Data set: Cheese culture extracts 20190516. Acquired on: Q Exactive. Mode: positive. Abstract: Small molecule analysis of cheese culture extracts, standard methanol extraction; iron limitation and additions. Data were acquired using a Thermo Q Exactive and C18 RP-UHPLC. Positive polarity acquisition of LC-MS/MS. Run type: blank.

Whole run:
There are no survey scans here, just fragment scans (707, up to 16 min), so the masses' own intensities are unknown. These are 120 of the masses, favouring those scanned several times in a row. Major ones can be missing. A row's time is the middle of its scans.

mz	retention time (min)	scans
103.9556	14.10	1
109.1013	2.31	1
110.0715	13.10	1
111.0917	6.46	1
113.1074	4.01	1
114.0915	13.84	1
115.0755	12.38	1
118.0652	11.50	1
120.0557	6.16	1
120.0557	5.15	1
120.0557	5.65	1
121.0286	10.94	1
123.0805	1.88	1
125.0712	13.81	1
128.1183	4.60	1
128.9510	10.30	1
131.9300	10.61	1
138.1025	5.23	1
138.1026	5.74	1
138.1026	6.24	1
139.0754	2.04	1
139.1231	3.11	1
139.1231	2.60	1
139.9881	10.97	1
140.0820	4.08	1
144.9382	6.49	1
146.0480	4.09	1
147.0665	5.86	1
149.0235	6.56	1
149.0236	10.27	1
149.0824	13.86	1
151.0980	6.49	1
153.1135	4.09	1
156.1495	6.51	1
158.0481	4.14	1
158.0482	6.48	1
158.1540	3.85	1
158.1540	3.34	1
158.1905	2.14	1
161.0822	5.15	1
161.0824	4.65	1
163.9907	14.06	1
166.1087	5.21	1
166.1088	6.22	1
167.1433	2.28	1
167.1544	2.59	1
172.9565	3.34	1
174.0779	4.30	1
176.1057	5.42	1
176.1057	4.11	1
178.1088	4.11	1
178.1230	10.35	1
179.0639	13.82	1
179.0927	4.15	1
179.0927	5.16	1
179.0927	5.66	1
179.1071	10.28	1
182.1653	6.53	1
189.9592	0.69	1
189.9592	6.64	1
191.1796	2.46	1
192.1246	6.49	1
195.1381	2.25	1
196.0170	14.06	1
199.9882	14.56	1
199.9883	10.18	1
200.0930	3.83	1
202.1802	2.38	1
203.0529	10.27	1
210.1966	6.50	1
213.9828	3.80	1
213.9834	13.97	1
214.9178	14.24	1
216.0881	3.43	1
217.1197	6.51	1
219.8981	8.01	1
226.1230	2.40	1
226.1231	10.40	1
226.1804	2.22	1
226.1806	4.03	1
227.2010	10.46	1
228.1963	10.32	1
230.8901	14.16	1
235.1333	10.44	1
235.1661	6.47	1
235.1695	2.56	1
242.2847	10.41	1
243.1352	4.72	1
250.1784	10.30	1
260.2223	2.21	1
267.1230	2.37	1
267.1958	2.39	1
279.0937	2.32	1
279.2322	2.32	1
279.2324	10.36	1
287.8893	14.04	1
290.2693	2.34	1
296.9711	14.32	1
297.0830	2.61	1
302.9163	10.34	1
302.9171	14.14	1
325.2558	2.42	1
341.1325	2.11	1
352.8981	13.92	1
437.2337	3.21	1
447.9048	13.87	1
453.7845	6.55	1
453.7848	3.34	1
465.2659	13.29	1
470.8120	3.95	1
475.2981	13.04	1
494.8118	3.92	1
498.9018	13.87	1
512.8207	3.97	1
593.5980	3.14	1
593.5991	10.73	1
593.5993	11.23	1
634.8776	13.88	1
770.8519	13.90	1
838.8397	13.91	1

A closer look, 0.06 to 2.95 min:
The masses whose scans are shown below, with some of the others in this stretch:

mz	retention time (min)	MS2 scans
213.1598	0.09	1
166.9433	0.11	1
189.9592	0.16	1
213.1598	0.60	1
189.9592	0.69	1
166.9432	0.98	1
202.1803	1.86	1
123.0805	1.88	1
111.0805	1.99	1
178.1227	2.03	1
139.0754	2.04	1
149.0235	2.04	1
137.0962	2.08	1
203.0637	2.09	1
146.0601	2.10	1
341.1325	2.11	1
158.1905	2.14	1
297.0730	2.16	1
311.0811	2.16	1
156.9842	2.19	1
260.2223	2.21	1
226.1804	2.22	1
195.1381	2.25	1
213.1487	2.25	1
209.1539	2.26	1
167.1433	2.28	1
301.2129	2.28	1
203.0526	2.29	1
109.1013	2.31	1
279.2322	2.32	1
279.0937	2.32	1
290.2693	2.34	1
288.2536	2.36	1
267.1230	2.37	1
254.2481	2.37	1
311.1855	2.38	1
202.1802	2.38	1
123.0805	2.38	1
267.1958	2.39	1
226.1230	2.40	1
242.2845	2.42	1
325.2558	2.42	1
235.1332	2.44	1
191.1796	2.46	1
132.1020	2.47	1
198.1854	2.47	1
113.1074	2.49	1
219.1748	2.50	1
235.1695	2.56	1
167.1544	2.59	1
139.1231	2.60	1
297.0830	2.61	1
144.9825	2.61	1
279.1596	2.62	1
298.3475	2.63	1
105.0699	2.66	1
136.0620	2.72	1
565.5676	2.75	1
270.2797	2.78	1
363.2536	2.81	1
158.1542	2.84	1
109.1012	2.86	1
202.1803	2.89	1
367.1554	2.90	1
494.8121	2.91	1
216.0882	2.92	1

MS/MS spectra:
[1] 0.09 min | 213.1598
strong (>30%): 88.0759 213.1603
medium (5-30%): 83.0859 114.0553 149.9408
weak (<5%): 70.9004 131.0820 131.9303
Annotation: Ion C11H21N2O2+, likely [M+H]+ of C11H20N2O2; structure open. Confidence 0.96.
Annotated peaks:
  83.0859 C6H11+
  88.0759 C4H10NO+
  114.0553 C5H8NO2+
  131.0820 C5H11N2O2+
  213.1603 C11H21N2O2+ precursor
Possible structures for C11H20N2O2 [M+H]+ (probability):
  0.25 N-cyclohexylmorpholine-4-carboxamide, O=C(NC1CCCCC1)N1CCOCC1
  0.75 something else

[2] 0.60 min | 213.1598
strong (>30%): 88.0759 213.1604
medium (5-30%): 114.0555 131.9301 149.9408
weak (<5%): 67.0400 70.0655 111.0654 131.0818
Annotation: Ion C11H21N2O2+, likely [M+H]+ of C11H20N2O2; structure open. Confidence 0.95. Likely class: Oxazinanes.
Annotated peaks:
  70.0655 C4H8N+
  88.0759 C4H10NO+
  114.0555 C5H8NO2+
  131.0818 C5H11N2O2+
  213.1604 C11H21N2O2+ precursor
Possible structures for C11H20N2O2 [M+H]+ (probability):
  0.24 N-cyclohexylmorpholine-4-carboxamide, O=C(NC1CCCCC1)N1CCOCC1
  0.76 something else

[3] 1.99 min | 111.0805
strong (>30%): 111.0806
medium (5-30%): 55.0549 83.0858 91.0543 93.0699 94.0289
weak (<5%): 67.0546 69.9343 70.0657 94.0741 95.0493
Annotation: Formula only (level 4): ion C7H11O+; adduct uncertain.
Annotated peaks:
  55.0549 C4H7+
  67.0546 C5H7+
  83.0858 C6H11+
  93.0699 C7H9+
  95.0493 C6H7O+
  111.0806 C7H11O+ precursor

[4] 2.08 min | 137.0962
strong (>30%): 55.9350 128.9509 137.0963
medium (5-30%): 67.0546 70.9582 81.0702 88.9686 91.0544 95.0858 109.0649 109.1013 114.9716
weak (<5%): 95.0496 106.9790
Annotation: Best ion formula, uncertain: C9H13O+. May be an in-source fragment. Some main peaks are unassigned, so the spectrum may be mixed.

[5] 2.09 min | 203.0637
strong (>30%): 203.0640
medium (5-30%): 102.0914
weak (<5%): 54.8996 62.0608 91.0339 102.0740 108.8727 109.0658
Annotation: Small ions: 62.0608 C2H8NO+.

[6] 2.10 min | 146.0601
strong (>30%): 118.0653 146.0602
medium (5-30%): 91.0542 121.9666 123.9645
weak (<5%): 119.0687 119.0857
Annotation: The ion is C9H8NO+. This scan alone may not settle the call. Confidence 0.98.
Annotated peaks:
  91.0542 C7H7+
  118.0653 C8H8N+
  146.0602 C9H8NO+ precursor

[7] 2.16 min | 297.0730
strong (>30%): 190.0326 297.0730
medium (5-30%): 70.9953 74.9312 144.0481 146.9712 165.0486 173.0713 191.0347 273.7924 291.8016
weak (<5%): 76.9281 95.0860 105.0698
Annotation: Likely OCC1CSC(C2CSC(c3ccccc3O)=N2)N1 (C13H16N2O2S2, [M+H]+). Confidence 0.72.
Annotated peaks:
  70.9953 C3H3S+
  95.0860 C7H11+
  105.0698 C8H9+
  144.0481 C6H10NOS+
  165.0486 C8H9N2S+
  173.0713 C10H9N2O+
  190.0326 C10H8NOS+
  297.0730 C13H17N2O2S2+ precursor
Possible structures for C13H16N2O2S2 [M+H]+ (probability):
  0.72 OCC1CSC(C2CSC(c3ccccc3O)=N2)N1
  0.28 something else

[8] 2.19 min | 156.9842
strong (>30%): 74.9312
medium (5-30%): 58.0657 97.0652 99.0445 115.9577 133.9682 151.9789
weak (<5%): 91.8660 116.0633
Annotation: Likely inorganic or metal-containing ion. Confidence 0.80.

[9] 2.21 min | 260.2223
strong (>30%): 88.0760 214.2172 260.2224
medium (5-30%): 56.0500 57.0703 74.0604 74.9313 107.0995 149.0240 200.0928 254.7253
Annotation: Ion C14H30NO3+, likely [M+H]+ of C14H29NO3; structure open. Confidence 0.96.
Annotated peaks:
  56.0500 C3H6N+
  57.0703 C4H9+
  74.0604 C3H8NO+
  88.0760 C4H10NO+
  214.2172 C13H28NO+
  260.2224 C14H30NO3+ precursor
Possible structures for C14H29NO3 [M+H]+ (probability):
  0.19 CCCCCCCCCCN(CCO)CC(=O)O (in silico)
  0.81 something else

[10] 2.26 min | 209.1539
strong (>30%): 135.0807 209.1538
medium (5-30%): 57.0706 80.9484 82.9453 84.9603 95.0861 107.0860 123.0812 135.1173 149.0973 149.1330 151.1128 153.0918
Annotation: The ion is C13H21O2+. Confidence 0.97.
Annotated peaks:
  57.0706 C4H9+
  95.0861 C7H11+
  107.0860 C8H11+
  123.0812 C8H11O+
  135.0807 C9H11O+
  135.1173 C10H15+
  149.0973 C10H13O+
  149.1330 C11H17+
  151.1128 C10H15O+
  153.0918 C9H13O2+
  209.1538 C13H21O2+ precursor
Possible structures for C13H20O2 [M+H]+ (probability):
  0.09 [(2Z,4S)-4-ethenyl-2,5-dimethylhexa-2,5-dienyl] propanoate, C=CC(C=C(C)COC(=O)CC)C(=C)C
  0.04 CC1(C)OC1CCC1=CCCC(C=O)C1
  0.87 something else

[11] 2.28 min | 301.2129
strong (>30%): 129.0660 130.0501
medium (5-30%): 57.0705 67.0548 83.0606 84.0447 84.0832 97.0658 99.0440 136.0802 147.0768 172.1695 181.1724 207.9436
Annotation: [M+H]+ of C15H28N2O4; best candidate, uncertain: Gln-C10:0, CCCCCCCCCC(=O)NC(CCC(N)=O)C(=O)O. Confidence 0.64.
Annotated peaks:
  57.0705 C4H9+
  67.0548 C5H7+
  83.0606 C4H7N2+
  84.0447 C4H6NO+
  97.0658 C6H9O+
  99.0440 C5H7O2+
  129.0660 C5H9N2O2+
  130.0501 C5H8NO3+
  147.0768 C5H11N2O3+
  172.1695 C10H22NO+
Possible structures for C15H28N2O4 [M+H]+ (probability):
  0.64 Gln-C10:0, CCCCCCCCCC(=O)NC(CCC(N)=O)C(=O)O
  0.04 2-amino-5-(decanoylamino)-5-oxopentanoic acid, CCCCCCCCCC(=O)NC(=O)CCC(N)C(=O)O
  0.32 something else

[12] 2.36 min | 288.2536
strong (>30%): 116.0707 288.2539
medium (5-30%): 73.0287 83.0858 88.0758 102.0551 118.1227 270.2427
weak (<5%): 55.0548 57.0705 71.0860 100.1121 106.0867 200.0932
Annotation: Ion C16H34NO3+, likely [M+H]+ of C16H33NO3; structure open. Confidence 0.76.
Annotated peaks:
  55.0548 C4H7+
  57.0705 C4H9+
  71.0860 C5H11+
  73.0287 C3H5O2+
  83.0858 C6H11+
  88.0758 C4H10NO+
  100.1121 C6H14N+
  102.0551 C4H8NO2+
  106.0867 C4H12NO2+
  116.0707 C5H10NO2+
  118.1227 C6H16NO+
  270.2427 C16H32NO2+
  288.2539 C16H34NO3+ precursor

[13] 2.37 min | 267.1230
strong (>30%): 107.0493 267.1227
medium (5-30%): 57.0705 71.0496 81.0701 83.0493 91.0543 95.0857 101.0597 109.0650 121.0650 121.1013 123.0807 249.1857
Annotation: The ion is C14H19O5+. Confidence 0.99.
Annotated peaks:
  57.0705 C4H9+
  71.0496 C4H7O+
  81.0701 C6H9+
  83.0493 C5H7O+
  91.0543 C7H7+
  95.0857 C7H11+
  101.0597 C5H9O2+
  107.0493 C7H7O+
  109.0650 C7H9O+
  121.0650 C8H9O+
  121.1013 C9H13+
  123.0807 C8H11O+
  267.1227 C14H19O5+ precursor

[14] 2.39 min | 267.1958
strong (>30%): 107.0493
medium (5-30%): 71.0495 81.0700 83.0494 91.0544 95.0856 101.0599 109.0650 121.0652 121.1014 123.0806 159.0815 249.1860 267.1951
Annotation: The ion is C16H27O3+. Confidence 0.98.
Annotated peaks:
  71.0495 C4H7O+
  81.0700 C6H9+
  83.0494 C5H7O+
  91.0544 C7H7+
  95.0856 C7H11+
  101.0599 C5H9O2+
  107.0493 C7H7O+
  109.0650 C7H9O+
  121.0652 C8H9O+
  121.1014 C9H13+
  123.0806 C8H11O+
  249.1860 C16H25O2+
  267.1951 C16H27O3+ precursor

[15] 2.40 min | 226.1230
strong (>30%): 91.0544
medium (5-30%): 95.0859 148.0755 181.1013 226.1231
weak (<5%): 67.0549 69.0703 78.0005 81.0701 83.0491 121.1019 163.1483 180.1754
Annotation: Ion C15H16NO+, likely [M+H]+ of C15H15NO; structure open. Confidence 0.97.
Annotated peaks:
  67.0549 C5H7+
  81.0701 C6H9+
  83.0491 C5H7O+
  91.0544 C7H7+
  95.0859 C7H11+
  121.1019 C9H13+
  148.0755 C9H10NO+
  181.1013 C14H13+
  226.1231 C15H16NO+ precursor
Possible structures for C15H15NO [M+H]+ (probability):
  0.18 N,N-dibenzylformamide, O=CN(Cc1ccccc1)Cc1ccccc1
  0.12 N-Benzyl-2-phenylacetamide, O=C(Cc1ccccc1)NCc1ccccc1
  0.70 something else

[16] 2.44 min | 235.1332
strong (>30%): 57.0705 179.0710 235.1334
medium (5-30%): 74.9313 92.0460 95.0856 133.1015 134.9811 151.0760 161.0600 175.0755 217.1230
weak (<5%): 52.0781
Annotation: The ion is C14H19O3+. Confidence 1.00.
Annotated peaks:
  57.0705 C4H9+
  95.0856 C7H11+
  133.1015 C10H13+
  151.0760 C9H11O2+
  161.0600 C10H9O2+
  175.0755 C11H11O2+
  179.0710 C10H11O3+
  217.1230 C14H17O2+
  235.1334 C14H19O3+ precursor

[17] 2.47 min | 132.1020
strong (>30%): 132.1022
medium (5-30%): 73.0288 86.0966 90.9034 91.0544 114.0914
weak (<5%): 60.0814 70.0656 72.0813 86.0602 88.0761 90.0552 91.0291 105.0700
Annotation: Ion C6H14NO2+, likely [M+H]+ of C6H13NO2; structure open. Confidence 0.78.
Annotated peaks:
  60.0814 C3H10N+
  70.0656 C4H8N+
  72.0813 C4H10N+
  73.0288 C3H5O2+
  86.0602 C4H8NO+
  86.0966 C5H12N+
  88.0761 C4H10NO+
  90.0552 C3H8NO2+
  114.0914 C6H12NO+
  132.1022 C6H14NO2+ precursor

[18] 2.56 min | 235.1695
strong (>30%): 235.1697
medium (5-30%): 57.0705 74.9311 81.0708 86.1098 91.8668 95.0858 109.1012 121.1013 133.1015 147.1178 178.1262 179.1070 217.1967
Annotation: Ion C15H23O2+, likely [M+H]+ of C15H22O2; structure open. Confidence 0.92.
Annotated peaks:
  57.0705 C4H9+
  81.0708 C6H9+
  95.0858 C7H11+
  109.1012 C8H13+
  121.1013 C9H13+
  133.1015 C10H13+
  147.1178 C11H15+
  179.1070 C11H15O2+
  235.1697 C15H23O2+ precursor
Possible structures for C15H22O2 [M+H]+ (probability):
  0.21 3,5-Ditert-butyl-4-hydroxybenzaldehyde, CC(C)(C)c1cc(C=O)cc(C(C)(C)C)c1O
  0.13 3,5-Di-tert-butylsalicylaldehyde, CC(C)(C)c1cc(C=O)c(O)c(C(C)(C)C)c1
  0.04 3,5-Di-tert-butylbenzoic acid, CC(C)(C)c1cc(C(=O)O)cc(C(C)(C)C)c1
  0.62 something else

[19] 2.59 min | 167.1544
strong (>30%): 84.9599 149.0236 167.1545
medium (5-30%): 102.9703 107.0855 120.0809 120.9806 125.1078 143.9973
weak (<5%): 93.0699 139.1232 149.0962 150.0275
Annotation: Best ion formula, uncertain: C10H19N2+. The call may need more than this one scan.

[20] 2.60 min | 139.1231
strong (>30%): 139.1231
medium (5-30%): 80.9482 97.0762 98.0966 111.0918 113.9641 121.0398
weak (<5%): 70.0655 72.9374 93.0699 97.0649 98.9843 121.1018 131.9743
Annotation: The ion is C8H15N2+.

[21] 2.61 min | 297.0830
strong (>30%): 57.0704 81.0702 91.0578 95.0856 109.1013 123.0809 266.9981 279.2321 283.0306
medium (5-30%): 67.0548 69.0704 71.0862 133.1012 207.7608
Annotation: Small ions: 133.1012 C10H13+, 95.0856 C7H11+, 81.0702 C6H9+, 71.0862 C5H11+, 69.0704 C5H9+, 67.0548 C5H7+, 57.0704 C4H9+.

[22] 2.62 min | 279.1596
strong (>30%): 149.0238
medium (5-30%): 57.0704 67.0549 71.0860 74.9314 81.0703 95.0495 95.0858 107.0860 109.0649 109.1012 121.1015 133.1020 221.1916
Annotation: Ion C16H23O4+, likely [M+H]+ of C16H22O4; structure open. Confidence 0.99.
Annotated peaks:
  57.0704 C4H9+
  67.0549 C5H7+
  71.0860 C5H11+
  81.0703 C6H9+
  95.0495 C6H7O+
  95.0858 C7H11+
  107.0860 C8H11+
  109.0649 C7H9O+
  109.1012 C8H13+
  121.1015 C9H13+
  133.1020 C10H13+
  149.0238 C8H5O3+

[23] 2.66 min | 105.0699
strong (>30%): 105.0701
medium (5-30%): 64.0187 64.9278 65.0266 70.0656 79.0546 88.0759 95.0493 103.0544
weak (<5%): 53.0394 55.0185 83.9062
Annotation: Small ions: 103.0544 C8H7+, 79.0546 C6H7+, 53.0394 C4H5+.

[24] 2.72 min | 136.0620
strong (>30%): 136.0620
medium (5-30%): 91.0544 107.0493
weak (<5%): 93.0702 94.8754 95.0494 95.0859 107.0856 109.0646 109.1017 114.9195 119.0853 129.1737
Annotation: Best ion formula, uncertain: C5H6N5+.

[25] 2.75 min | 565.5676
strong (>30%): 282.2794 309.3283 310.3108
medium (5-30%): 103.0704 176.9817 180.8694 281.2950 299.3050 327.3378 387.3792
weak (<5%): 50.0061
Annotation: [M+H]+ of C36H72N2O2; a weak lead is N-[2-(hexadecanoylamino)ethyl]octadecanamide, CCCCCCCCCCCCCCCCCC(=O)NCCNC(=O)CCCCCCCCCCCCCCC or something close to it. Confidence 0.52.
Annotated peaks:
  281.2950 C18H37N2+
  282.2794 C18H36NO+
  299.3050 C18H39N2O+
  309.3283 C20H41N2+
  310.3108 C20H40NO+
  327.3378 C20H43N2O+
Possible structures for C36H72N2O2 [M+H]+ (probability):
  0.42 N-[2-(hexadecanoylamino)ethyl]octadecanamide, CCCCCCCCCCCCCCCCCC(=O)NCCNC(=O)CCCCCCCCCCCCCCC
  0.58 something else

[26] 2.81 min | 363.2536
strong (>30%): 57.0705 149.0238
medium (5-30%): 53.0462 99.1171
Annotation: [M+H]+ of C22H34O4; a weak lead is Diheptyl phthalate, CCCCCCCOC(=O)c1ccccc1C(=O)OCCCCCCC or something close to it. Confidence 0.65. Likely class: Benzene and substituted derivatives.
Annotated peaks:
  57.0705 C4H9+
  99.1171 C7H15+
  149.0238 C8H5O3+

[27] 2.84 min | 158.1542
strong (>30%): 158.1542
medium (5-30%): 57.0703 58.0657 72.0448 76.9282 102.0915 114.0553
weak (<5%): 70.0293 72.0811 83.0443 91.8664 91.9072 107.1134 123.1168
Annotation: Ion C9H20NO+, likely [M+H]+ of C9H19NO; structure open. Confidence 0.86.
Annotated peaks:
  57.0703 C4H9+
  58.0657 C3H8N+
  72.0448 C3H6NO+
  72.0811 C4H10N+
  102.0915 C5H12NO+
  123.1168 C9H15+
  158.1542 C9H20NO+ precursor

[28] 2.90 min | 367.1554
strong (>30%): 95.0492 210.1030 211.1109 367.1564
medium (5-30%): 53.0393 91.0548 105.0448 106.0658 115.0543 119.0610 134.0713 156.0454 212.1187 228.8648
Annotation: Best ion formula, uncertain: C23H19N4O+. Confidence 0.64.
Annotated peaks:
  53.0393 C4H5+
  91.0548 C7H7+
  95.0492 C6H7O+
  105.0448 C6H5N2+
  106.0658 C7H8N+
  115.0543 C9H7+
  119.0610 C7H7N2+
  134.0713 C7H8N3+
  156.0454 C10H6NO+
  210.1030 C13H12N3+
  212.1187 C13H14N3+
  367.1564 C23H19N4O+ precursor

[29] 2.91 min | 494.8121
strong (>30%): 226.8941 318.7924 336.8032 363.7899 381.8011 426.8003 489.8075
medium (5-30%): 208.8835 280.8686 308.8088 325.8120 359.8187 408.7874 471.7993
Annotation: Likely inorganic or metal-containing ion. Confidence 0.80.

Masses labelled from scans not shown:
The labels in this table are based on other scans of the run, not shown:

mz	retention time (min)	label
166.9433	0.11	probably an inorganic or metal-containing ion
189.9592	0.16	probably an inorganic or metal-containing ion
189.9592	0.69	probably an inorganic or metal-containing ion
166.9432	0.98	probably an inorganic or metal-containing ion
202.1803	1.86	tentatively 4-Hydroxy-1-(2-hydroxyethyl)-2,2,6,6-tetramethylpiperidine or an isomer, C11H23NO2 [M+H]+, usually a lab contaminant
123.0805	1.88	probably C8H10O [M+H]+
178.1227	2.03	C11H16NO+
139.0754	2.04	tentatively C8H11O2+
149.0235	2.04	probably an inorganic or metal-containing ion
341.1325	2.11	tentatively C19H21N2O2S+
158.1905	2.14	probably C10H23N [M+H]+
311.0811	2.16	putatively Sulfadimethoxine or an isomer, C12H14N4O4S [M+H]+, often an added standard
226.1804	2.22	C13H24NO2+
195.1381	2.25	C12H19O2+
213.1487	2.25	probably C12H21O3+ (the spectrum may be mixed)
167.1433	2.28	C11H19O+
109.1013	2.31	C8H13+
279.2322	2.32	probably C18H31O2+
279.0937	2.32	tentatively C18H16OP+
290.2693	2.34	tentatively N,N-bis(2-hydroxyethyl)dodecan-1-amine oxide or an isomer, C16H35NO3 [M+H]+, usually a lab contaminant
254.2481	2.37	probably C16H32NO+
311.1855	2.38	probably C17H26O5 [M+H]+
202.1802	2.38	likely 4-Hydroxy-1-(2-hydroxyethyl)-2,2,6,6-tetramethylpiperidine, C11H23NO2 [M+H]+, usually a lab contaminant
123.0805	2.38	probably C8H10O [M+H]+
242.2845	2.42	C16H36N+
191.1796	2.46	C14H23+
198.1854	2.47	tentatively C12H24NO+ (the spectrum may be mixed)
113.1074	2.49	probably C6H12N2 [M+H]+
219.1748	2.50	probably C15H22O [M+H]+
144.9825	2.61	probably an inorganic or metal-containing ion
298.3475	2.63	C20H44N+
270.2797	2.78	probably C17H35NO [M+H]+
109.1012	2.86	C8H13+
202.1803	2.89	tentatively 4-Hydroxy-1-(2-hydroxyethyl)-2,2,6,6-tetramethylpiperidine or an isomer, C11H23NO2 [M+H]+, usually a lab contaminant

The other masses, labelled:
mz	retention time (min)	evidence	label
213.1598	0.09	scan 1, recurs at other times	probably C11H20N2O2 [M+H]+ (perhaps background, or a peak's tail)
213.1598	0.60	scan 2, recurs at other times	probably C11H20N2O2 [M+H]+ (perhaps background, or a peak's tail)
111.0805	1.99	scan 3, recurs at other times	C7H11O+ (perhaps background, or a peak's tail)
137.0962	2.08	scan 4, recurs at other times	tentatively C9H13O+ (the spectrum may be mixed) (perhaps background, or a peak's tail)
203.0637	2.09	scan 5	unassigned
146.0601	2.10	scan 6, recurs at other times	probably C9H8NO+ (perhaps background, or a peak's tail)
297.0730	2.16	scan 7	likely OCC1CSC(C2CSC(c3ccccc3O)=N2)N1, C13H16N2O2S2 [M+H]+
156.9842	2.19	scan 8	probably an inorganic or metal-containing ion
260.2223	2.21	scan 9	probably C14H29NO3 [M+H]+
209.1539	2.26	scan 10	C13H21O2+
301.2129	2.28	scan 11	tentatively Gln-C10:0, C15H28N2O4 [M+H]+
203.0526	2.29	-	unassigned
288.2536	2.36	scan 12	probably C16H33NO3 [M+H]+
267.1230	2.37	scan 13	C14H19O5+
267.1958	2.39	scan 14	C16H27O3+
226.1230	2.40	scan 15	probably C15H15NO [M+H]+
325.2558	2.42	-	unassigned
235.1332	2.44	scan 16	C14H19O3+
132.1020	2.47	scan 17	probably C6H13NO2 [M+H]+
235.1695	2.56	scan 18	probably C15H22O2 [M+H]+
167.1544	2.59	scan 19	tentatively C10H19N2+
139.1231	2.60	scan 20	probably C8H15N2+
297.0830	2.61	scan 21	unassigned
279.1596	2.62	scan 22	probably C16H22O4 [M+H]+
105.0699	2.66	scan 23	unassigned
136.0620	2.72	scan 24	tentatively C5H6N5+
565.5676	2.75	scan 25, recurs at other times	tentatively N-[2-(hexadecanoylamino)ethyl]octadecanamide or an isomer, C36H72N2O2 [M+H]+, usually a lab contaminant (perhaps background, or a peak's tail)
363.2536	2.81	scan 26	tentatively Diheptyl phthalate or an isomer, C22H34O4 [M+H]+, usually a lab contaminant
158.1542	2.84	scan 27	probably C9H19NO [M+H]+
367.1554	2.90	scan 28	tentatively C23H19N4O+
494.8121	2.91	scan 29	probably an inorganic or metal-containing ion
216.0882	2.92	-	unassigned